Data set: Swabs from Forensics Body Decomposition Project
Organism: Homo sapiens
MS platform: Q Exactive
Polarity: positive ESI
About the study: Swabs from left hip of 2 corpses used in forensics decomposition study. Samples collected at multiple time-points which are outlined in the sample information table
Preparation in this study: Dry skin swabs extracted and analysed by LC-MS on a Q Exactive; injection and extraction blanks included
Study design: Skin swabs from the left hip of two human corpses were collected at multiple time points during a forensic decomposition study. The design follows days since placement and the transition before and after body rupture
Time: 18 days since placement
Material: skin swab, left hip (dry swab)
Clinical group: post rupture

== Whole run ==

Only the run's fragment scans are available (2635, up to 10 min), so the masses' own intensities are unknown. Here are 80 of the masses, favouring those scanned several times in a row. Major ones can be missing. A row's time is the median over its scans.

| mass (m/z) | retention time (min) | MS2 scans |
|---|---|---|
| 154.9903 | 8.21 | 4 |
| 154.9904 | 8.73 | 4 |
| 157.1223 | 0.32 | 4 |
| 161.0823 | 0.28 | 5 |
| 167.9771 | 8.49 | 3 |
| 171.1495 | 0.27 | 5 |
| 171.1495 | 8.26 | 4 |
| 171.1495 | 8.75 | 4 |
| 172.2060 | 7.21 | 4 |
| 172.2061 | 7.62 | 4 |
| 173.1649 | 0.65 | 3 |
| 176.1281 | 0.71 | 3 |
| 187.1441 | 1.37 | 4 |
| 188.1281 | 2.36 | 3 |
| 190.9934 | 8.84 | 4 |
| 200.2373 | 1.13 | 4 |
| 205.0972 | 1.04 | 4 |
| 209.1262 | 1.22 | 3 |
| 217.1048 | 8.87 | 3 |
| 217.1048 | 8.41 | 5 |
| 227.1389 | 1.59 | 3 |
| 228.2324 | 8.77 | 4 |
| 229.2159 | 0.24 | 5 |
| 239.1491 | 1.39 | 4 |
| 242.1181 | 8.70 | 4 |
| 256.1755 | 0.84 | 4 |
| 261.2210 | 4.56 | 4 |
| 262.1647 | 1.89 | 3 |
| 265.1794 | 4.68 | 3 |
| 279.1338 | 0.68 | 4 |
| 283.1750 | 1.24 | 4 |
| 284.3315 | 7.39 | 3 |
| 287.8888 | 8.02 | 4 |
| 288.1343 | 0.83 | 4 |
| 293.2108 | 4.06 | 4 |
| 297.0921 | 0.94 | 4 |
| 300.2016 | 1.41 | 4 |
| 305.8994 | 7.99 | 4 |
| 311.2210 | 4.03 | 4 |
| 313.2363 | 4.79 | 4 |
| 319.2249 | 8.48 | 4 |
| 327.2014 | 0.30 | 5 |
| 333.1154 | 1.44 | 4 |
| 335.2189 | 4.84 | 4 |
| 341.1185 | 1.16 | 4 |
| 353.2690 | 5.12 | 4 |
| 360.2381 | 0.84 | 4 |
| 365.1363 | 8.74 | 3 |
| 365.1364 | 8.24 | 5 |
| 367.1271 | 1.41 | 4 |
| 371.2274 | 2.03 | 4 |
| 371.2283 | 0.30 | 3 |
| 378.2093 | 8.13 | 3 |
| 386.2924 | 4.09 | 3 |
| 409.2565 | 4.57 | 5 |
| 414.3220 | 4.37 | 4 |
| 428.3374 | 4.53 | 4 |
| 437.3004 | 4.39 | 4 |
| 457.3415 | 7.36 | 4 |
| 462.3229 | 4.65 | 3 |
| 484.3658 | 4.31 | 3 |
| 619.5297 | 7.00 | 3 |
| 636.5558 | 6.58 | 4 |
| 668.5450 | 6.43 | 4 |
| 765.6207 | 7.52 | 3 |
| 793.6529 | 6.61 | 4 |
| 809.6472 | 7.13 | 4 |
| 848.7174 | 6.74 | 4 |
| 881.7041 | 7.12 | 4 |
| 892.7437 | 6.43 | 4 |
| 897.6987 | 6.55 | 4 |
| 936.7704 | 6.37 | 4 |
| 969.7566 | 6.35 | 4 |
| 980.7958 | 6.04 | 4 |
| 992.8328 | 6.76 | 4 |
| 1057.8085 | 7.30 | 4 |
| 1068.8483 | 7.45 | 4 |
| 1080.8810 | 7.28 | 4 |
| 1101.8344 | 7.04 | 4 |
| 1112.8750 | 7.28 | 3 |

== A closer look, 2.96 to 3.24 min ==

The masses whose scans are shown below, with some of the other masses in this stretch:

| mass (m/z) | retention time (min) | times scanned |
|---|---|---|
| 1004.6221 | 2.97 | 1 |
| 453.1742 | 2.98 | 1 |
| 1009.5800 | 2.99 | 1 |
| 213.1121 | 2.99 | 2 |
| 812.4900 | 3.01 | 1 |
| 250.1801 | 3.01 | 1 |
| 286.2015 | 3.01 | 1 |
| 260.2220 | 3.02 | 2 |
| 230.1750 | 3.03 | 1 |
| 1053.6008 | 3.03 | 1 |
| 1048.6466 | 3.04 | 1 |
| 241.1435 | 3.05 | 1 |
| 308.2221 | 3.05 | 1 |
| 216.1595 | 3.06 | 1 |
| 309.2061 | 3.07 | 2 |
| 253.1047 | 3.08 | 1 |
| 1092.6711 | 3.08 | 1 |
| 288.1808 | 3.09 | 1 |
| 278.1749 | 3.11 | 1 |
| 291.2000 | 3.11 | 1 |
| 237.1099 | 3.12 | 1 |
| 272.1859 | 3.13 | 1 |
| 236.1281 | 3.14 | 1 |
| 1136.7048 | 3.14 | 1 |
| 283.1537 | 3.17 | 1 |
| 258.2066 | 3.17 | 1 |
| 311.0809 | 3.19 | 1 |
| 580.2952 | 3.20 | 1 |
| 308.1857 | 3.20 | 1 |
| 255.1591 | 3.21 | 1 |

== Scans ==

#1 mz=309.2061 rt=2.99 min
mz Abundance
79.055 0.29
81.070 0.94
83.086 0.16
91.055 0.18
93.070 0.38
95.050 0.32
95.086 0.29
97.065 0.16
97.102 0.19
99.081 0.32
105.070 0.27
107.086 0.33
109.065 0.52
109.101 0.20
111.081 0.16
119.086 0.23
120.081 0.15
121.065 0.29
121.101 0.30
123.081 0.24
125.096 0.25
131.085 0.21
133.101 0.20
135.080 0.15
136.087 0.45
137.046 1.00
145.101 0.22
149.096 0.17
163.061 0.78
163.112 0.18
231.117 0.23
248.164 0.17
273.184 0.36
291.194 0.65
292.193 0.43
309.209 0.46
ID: By mass alone: 145.101 C11H13+, 136.087 C7H10N3+, 133.101 C10H13+, 131.085 C10H11+, 125.096 C8H13O+, 123.081 C8H11O+, 121.065 C8H9O+, 120.081 C8H10N+, 119.086 C9H11+, 111.081 C7H11O+, 109.101 C8H13+, 109.065 C7H9O+, 107.086 C8H11+, 105.070 C8H9+, 99.081 C6H11O+, 97.102 C7H13+, 97.065 C6H9O+, 95.086 C7H11+, 95.050 C6H7O+, 93.070 C7H9+, 91.055 C7H7+, 83.086 C6H11+, 81.070 C6H9+, 79.055 C6H7+. Commonly read as 91.055 (benzyl or tropylium), though other structures fit.

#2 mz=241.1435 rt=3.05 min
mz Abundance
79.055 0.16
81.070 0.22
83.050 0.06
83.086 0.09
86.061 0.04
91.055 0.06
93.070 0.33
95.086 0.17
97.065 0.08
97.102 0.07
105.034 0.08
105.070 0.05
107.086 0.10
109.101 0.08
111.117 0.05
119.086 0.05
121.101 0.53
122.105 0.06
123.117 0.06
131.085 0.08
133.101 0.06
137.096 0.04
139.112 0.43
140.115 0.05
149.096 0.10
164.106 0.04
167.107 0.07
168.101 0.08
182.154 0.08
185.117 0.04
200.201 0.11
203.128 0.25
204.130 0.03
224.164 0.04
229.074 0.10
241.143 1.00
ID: The ion is C13H21O4+. (p = 0.99).
Peak formulas, by exact mass: 79.055: C6H7+ (C7H14O4 lost); 81.070: C6H9+ (C7H12O4 lost); 83.050: C5H7O+ (C8H14O3 lost); 83.086: C6H11+ (C7H10O4 lost); 91.055: C7H7+ (C6H14O4 lost); 93.070: C7H9+ (C6H12O4 lost); 95.086: C7H11+ (C6H10O4 lost); 97.065: C6H9O+ (C7H12O3 lost); 97.102: C7H13+ (C6H8O4 lost); 105.034: C7H5O+; 105.070: C8H9+ (C5H12O4 lost); 107.086: C8H11+ (C5H10O4 lost); 109.101: C8H13+ (C5H8O4 lost); 111.117: C8H15+ (C5H6O4 lost); 119.086: C9H11+ (C4H10O4 lost); 123.117: C9H15+ (C4H6O4 lost); 131.085: C10H11+; 133.101: C10H13+ (C3H8O4 lost); 137.096: C9H13O+ (C4H8O3 lost); 139.112: C9H15O+ (C4H6O3 lost); 149.096: C10H13O+ (C3H8O3 lost); 167.107: C10H15O2+ (C3H6O2 lost); 185.117: C10H17O3+ (C3H4O lost); 203.128: C10H19O4+ (C3H2 lost); 241.143: C13H21O4+ precursor

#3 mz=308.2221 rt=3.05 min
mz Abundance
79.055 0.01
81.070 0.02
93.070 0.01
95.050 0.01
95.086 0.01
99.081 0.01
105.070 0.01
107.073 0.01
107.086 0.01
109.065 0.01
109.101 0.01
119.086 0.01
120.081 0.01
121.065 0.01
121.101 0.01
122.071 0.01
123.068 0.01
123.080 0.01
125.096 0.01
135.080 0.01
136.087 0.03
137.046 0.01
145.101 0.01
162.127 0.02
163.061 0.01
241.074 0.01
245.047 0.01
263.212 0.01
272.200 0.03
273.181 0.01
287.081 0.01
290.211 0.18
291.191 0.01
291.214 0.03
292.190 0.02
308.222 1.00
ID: The ion is C18H30NO3+. (p = 0.99).
Peak formulas, by exact mass: 81.070: C6H9+; 93.070: C7H9+; 95.086: C7H11+; 99.081: C6H11O+; 105.070: C8H9+; 107.086: C8H11+; 109.065: C7H9O+ (C11H21NO2 lost); 121.065: C8H9O+ (C10H21NO2 lost); 123.080: C8H11O+ (C10H19NO2 lost); 125.096: C8H13O+ (C10H17NO2 lost); 162.127: C11H16N+ (C7H14O3 lost); 272.200: C18H26NO+ (2 H2O lost); 290.211: C18H28NO2+ (H2O lost); 292.190: C17H26NO3+ (CH4 lost); 308.222: C18H30NO3+ precursor

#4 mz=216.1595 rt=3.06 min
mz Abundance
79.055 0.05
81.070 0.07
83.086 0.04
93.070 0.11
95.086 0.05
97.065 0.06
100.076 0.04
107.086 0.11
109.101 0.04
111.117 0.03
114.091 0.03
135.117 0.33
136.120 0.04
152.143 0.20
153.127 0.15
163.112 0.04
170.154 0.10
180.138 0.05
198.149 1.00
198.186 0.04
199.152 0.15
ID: C11H22NO3+; most likely C11H21NO3 as [M+H]+. No structure assigned. (p = 0.99).
Chance of each structure for C11H21NO3 [M+H]+: 11-amino-11-oxoundecanoic acid, NC(=O)CCCCCCCCCC(=O)O (in silico): 0.19; 11-amino-2-oxoundecanoic acid, NCCCCCCCCCC(=O)C(=O)O: 0.03; not listed: 0.78
Peak formulas, by exact mass: 79.055: C6H7+; 81.070: C6H9+ (C5H13NO3 lost); 83.086: C6H11+ (C5H11NO3 lost); 93.070: C7H9+; 95.086: C7H11+ (C4H11NO3 lost); 97.065: C6H9O+ (C5H13NO2 lost); 107.086: C8H11+; 109.101: C8H13+ (C3H9NO3 lost); 135.117: C10H15+; 152.143: C10H18N+ (CH2O2 + H2O lost); 153.127: C10H17O+ (CH5NO2 lost); 163.112: C11H15O+ (2 H2O + NH3 lost); 170.154: C10H20NO+ (CH2O2 lost); 180.138: C11H18NO+ (2 H2O lost); 198.149: C11H20NO2+ (H2O lost)

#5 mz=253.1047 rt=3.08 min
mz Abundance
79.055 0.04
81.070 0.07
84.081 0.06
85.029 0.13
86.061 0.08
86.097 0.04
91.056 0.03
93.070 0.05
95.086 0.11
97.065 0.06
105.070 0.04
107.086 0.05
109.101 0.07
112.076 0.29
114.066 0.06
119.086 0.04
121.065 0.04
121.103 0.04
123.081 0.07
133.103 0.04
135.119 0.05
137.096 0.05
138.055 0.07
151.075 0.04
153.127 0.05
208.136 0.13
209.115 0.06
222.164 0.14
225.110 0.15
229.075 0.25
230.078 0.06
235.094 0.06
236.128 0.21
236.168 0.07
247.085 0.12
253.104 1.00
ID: Neutral losses: H2O to 235.094, CO to 225.110, CO2 to 209.115. By mass alone: 137.096 C9H13O+, 123.081 C8H11O+, 114.066 C4H8N3O+, 112.076 C6H10NO+, 109.101 C8H13+, 107.086 C8H11+, 97.065 C6H9O+, 95.086 C7H11+, 93.070 C7H9+, 86.097 C5H12N+, 86.061 C4H8NO+, 85.029 C4H5O2+, 84.081 C5H10N+, 81.070 C6H9+, 79.055 C6H7+. Commonly read as 84.081 (lysine or pipecolate immonium), though other structures fit.

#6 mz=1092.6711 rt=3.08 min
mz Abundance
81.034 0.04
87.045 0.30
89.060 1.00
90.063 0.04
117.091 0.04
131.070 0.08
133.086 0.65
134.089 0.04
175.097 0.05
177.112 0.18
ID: Likely OCCOCCOCCOCCOCCOCCOCCOCCOCCOCCOCCOCCOCCOCCOCCOCCOCCOCCOCCOCCOCCOCCOCCOCCO (C48H98O25, [M+NH4]+). (p = 0.70).
Chance of each structure for C48H98O25 [M+NH4]+: OCCOCCOCCOCCOCCOCCOCCOCCOCCOCCOCCOCCOCCOCCOCCOCCOCCOCCOCCOCCOCCOCCOCCOCCO: 0.70; not listed: 0.30
Peak formulas, by exact mass: 81.034: C5H5O+; 87.045: C4H7O2+; 89.060: C4H9O2+; 131.070: C6H11O3+; 133.086: C6H13O3+; 175.097: C8H15O4+; 177.112: C8H17O4+

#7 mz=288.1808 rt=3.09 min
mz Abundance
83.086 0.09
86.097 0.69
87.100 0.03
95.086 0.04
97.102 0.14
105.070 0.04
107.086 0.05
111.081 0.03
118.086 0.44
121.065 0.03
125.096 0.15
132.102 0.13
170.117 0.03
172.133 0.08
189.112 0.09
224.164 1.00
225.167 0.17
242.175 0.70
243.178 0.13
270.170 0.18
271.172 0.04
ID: C14H26NO5+; most likely C14H25NO5 as [M+H]+. No structure assigned. (p = 0.94). Class: Carboxylic acids and derivatives.
Chance of each structure for C14H25NO5 [M+H]+: CC(C)C(NC(=O)CCCCCCCC(=O)O)C(=O)O (in silico): 0.18; not listed: 0.82
Peak formulas, by exact mass: 83.086: C6H11+; 86.097: C5H12N+; 97.102: C7H13+ (C7H13NO5 lost); 107.086: C8H11+ (C6H15NO5 lost); 118.086: C5H12NO2+ (C9H14O3 lost); 125.096: C8H13O+ (C6H13NO4 lost); 132.102: C6H14NO2+ (C8H12O3 lost); 172.133: C9H18NO2+ (C5H8O3 lost); 189.112: C9H17O4+ (C5H9NO lost); 224.164: C13H22NO2+ (CH2O2 + H2O lost); 242.175: C13H24NO3+ (CH2O2 lost); 270.170: C14H24NO4+ (H2O lost)

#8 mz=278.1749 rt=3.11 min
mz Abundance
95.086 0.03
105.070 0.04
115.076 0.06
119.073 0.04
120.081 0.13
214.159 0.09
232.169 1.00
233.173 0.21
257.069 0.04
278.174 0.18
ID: C16H24NO3+; most likely C16H23NO3 as [M+H]+. No structure assigned. (p = 0.97). Class: Carboxylic acids and derivatives.
Chance of each structure for C16H23NO3 [M+H]+: CCCCCC(=O)CNC(Cc1ccccc1)C(=O)O (in silico): 0.18; not listed: 0.82
Peak formulas, by exact mass: 115.076: C6H11O2+ (C10H13NO lost); 120.081: C8H10N+ (C8H14O3 lost); 214.159: C15H20N+ (CH2O2 + H2O lost); 232.169: C15H22NO+ (CH2O2 lost); 278.174: C16H24NO3+ precursor

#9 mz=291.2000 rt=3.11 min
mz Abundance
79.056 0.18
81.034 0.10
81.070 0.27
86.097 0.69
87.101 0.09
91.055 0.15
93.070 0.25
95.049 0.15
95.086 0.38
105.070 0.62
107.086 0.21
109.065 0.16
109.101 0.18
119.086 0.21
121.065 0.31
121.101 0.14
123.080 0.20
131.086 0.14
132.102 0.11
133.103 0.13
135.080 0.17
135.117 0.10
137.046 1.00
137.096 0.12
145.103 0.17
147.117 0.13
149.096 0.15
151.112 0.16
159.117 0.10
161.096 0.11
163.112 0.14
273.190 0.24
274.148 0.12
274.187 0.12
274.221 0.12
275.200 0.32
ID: Neutral losses: H2O to 273.190. By mass alone: 91.055 C7H7+, 86.097 C5H12N+, 81.070 C6H9+, 81.034 C5H5O+. Commonly read as 91.055 (benzyl or tropylium), 86.097 (leucine or isoleucine immonium), though other structures fit.

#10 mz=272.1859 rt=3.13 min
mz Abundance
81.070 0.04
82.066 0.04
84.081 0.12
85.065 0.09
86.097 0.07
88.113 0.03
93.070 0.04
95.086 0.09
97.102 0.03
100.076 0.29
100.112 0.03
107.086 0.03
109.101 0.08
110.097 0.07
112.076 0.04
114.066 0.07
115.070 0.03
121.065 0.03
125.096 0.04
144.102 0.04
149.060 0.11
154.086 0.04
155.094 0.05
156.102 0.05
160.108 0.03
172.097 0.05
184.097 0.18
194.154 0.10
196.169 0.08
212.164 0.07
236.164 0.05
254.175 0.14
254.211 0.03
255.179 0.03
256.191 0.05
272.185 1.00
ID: The ion is C14H26NO4+. (p = 0.96).
Peak formulas, by exact mass: 81.070: C6H9+ (C8H17NO4 lost); 82.066: C5H8N+ (C9H18O4 lost); 84.081: C5H10N+ (C9H16O4 lost); 85.065: C5H9O+ (C9H17NO3 lost); 86.097: C5H12N+ (C9H14O4 lost); 88.113: C5H14N+ (C9H12O4 lost); 93.070: C7H9+ (C7H17NO4 lost); 95.086: C7H11+ (C7H15NO4 lost); 97.102: C7H13+ (C7H13NO4 lost); 100.076: C5H10NO+ (C9H16O3 lost); 100.112: C6H14N+ (C8H12O4 lost); 107.086: C8H11+ (C6H15NO4 lost); 109.101: C8H13+ (C6H13NO4 lost); 110.097: C7H12N+ (C7H14O4 lost); 112.076: C6H10NO+ (C8H16O3 lost); 121.065: C8H9O+; 125.096: C8H13O+ (C6H13NO3 lost); 144.102: C7H14NO2+ (C7H12O2 lost); 149.060: C9H9O2+; 154.086: C8H12NO2+ (C6H14O2 lost); 156.102: C8H14NO2+ (C6H12O2 lost); 172.097: C8H14NO3+ (C6H12O lost); 184.097: C9H14NO3+ (C5H12O lost); 194.154: C12H20NO+ (C2H6O3 lost); 196.169: C12H22NO+ (C2H4O3 lost); 212.164: C12H22NO2+ (C2H4O2 lost); 236.164: C14H22NO2+ (2 H2O lost); 254.175: C14H24NO3+ (H2O lost); 272.185: C14H26NO4+ precursor

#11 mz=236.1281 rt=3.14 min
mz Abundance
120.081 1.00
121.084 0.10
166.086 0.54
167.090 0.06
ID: C13H17NO3, seen as [M+H]+. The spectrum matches Phe-C4:0, CCCC(=O)NC(Cc1ccccc1)C(=O)O (MSI level 2).
Peak formulas, by exact mass: 120.081: C8H10N+ phenylalanine immonium; 166.086: C9H12NO2+ (C4H6O lost)

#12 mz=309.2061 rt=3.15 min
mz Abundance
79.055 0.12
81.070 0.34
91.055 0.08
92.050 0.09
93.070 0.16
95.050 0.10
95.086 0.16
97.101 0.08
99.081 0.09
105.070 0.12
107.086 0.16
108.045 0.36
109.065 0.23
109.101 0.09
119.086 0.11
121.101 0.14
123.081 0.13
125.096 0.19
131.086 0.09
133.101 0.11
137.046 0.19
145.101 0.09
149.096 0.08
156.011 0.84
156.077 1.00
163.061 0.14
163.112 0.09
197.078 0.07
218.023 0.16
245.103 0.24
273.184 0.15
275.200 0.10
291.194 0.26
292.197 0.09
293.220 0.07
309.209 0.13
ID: The ion is C18H29O4+.

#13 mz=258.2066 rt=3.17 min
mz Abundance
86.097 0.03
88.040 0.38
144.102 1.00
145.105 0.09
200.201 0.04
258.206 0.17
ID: C14H28NO3+; most likely C14H27NO3 as [M+H]+. No structure assigned. (p = 0.88). Class: Carboxylic acids and derivatives.
Peak formulas, by exact mass: 88.040: C3H6NO2+ (C11H22O lost); 144.102: C7H14NO2+ (C7H14O lost); 258.206: C14H28NO3+ precursor

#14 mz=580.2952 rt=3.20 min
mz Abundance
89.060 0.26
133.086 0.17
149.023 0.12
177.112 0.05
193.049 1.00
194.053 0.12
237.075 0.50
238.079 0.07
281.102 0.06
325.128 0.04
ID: C26H46NO13+; most likely C26H42O13 as [M+NH4]+. No structure assigned. (p = 0.99). Class: Benzene and substituted derivatives.
Peak formulas, by exact mass: 89.060: C4H9O2+; 133.086: C6H13O3+; 149.023: C8H5O3+; 177.112: C8H17O4+; 193.049: C10H9O4+; 237.075: C12H13O5+; 281.102: C14H17O6+

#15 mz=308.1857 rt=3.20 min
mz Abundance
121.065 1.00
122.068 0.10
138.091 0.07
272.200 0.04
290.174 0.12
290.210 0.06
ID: C17H26NO4+; most likely C17H25NO4 as [M+H]+. No structure assigned. (p = 0.97).
Chance of each structure for C17H25NO4 [M+H]+: O=C(O)CCCCCCCC(=O)NCCc1ccc(O)cc1 (in silico): 0.16; not listed: 0.84
Peak formulas, by exact mass: 121.065: C8H9O+ (C9H17NO3 lost); 138.091: C8H12NO+ (C9H14O3 lost); 290.174: C17H24NO3+ (H2O lost)

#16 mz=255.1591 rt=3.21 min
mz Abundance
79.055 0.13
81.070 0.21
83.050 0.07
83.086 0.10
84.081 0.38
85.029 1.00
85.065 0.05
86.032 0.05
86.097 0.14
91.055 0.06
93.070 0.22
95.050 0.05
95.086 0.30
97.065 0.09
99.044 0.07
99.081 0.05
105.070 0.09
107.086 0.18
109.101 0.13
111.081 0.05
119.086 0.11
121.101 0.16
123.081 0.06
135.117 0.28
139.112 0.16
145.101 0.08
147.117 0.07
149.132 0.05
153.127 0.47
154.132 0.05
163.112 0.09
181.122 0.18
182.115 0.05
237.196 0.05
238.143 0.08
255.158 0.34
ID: Neutral losses: C6H10O4 to 109.101. By mass alone: 149.132 C11H17+, 147.117 C11H15+, 135.117 C10H15+, 123.081 C8H11O+, 119.086 C9H11+, 109.101 C8H13+, 107.086 C8H11+, 105.070 C8H9+, 99.044 C5H7O2+, 97.065 C6H9O+, 95.086 C7H11+, 93.070 C7H9+, 91.055 C7H7+, 86.097 C5H12N+, 85.065 C5H9O+, 85.029 C4H5O2+, 84.081 C5H10N+, 83.086 C6H11+, 83.050 C5H7O+, 81.070 C6H9+, 79.055 C6H7+. Commonly read as 84.081 (lysine or pipecolate immonium), though other structures fit.

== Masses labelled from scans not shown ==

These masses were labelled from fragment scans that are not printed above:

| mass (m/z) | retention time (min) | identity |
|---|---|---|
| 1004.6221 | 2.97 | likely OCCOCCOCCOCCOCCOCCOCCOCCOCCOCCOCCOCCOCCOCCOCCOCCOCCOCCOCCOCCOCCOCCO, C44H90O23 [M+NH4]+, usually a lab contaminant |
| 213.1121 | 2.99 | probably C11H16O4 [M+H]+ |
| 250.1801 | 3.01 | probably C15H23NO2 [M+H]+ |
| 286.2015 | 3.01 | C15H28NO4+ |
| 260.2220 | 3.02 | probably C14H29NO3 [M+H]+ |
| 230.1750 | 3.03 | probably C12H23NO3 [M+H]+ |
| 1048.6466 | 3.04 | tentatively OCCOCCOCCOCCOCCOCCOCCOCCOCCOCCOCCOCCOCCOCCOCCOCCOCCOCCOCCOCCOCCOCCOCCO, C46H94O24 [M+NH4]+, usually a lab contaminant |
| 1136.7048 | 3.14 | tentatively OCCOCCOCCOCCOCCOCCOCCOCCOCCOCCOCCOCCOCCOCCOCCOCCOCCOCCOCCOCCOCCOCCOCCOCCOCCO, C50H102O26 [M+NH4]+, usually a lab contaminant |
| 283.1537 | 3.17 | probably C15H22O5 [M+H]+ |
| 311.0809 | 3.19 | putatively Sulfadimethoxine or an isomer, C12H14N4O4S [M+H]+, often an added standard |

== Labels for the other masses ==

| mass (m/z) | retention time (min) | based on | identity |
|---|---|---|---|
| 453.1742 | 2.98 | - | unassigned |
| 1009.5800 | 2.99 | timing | probably [M+Na]+ of the molecule that gives 1004.6221 (C44H90O23), usually a lab contaminant |
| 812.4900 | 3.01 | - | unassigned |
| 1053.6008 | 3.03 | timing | probably [M+Na]+ of the molecule that gives 1048.6466 (C46H94O24), usually a lab contaminant |
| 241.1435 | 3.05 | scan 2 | C13H21O4+ |
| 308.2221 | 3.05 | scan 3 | C18H30NO3+ |
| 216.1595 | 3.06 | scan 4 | probably C11H21NO3 [M+H]+ |
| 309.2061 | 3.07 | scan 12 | probably C18H29O4+ |
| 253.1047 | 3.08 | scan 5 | unassigned |
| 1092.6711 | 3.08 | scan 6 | likely OCCOCCOCCOCCOCCOCCOCCOCCOCCOCCOCCOCCOCCOCCOCCOCCOCCOCCOCCOCCOCCOCCOCCOCCO, C48H98O25 [M+NH4]+, usually a lab contaminant |
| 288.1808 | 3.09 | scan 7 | probably C14H25NO5 [M+H]+ |
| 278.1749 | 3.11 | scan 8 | probably C16H23NO3 [M+H]+ |
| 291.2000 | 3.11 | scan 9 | unassigned |
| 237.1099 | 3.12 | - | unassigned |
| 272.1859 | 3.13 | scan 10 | C14H26NO4+ |
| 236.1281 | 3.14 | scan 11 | putatively Phe-C4:0, C13H17NO3 [M+H]+ |
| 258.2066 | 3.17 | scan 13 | probably C14H27NO3 [M+H]+ |
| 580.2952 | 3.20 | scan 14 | probably C26H42O13 [M+NH4]+, in a PEG-type series, so probably a contaminant |
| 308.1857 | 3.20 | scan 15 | probably C17H25NO4 [M+H]+ |
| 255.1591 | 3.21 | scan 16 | unassigned |

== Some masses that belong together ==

- At 2.97 min, 2 masses probably come from one molecule, likely OCCOCCOCCOCCOCCOCCOCCOCCOCCOCCOCCOCCOCCOCCOCCOCCOCCOCCOCCOCCOCCOCCO (C44H90O23), usually a lab contaminant: 1004.6221 [M+NH4]+ and 1009.5800 [M+Na]+.
- At 3.04 min, 2 masses probably come from one molecule, tentatively OCCOCCOCCOCCOCCOCCOCCOCCOCCOCCOCCOCCOCCOCCOCCOCCOCCOCCOCCOCCOCCOCCOCCO (C46H94O24), usually a lab contaminant: 1048.6466 [M+NH4]+ and 1053.6008 [M+Na]+.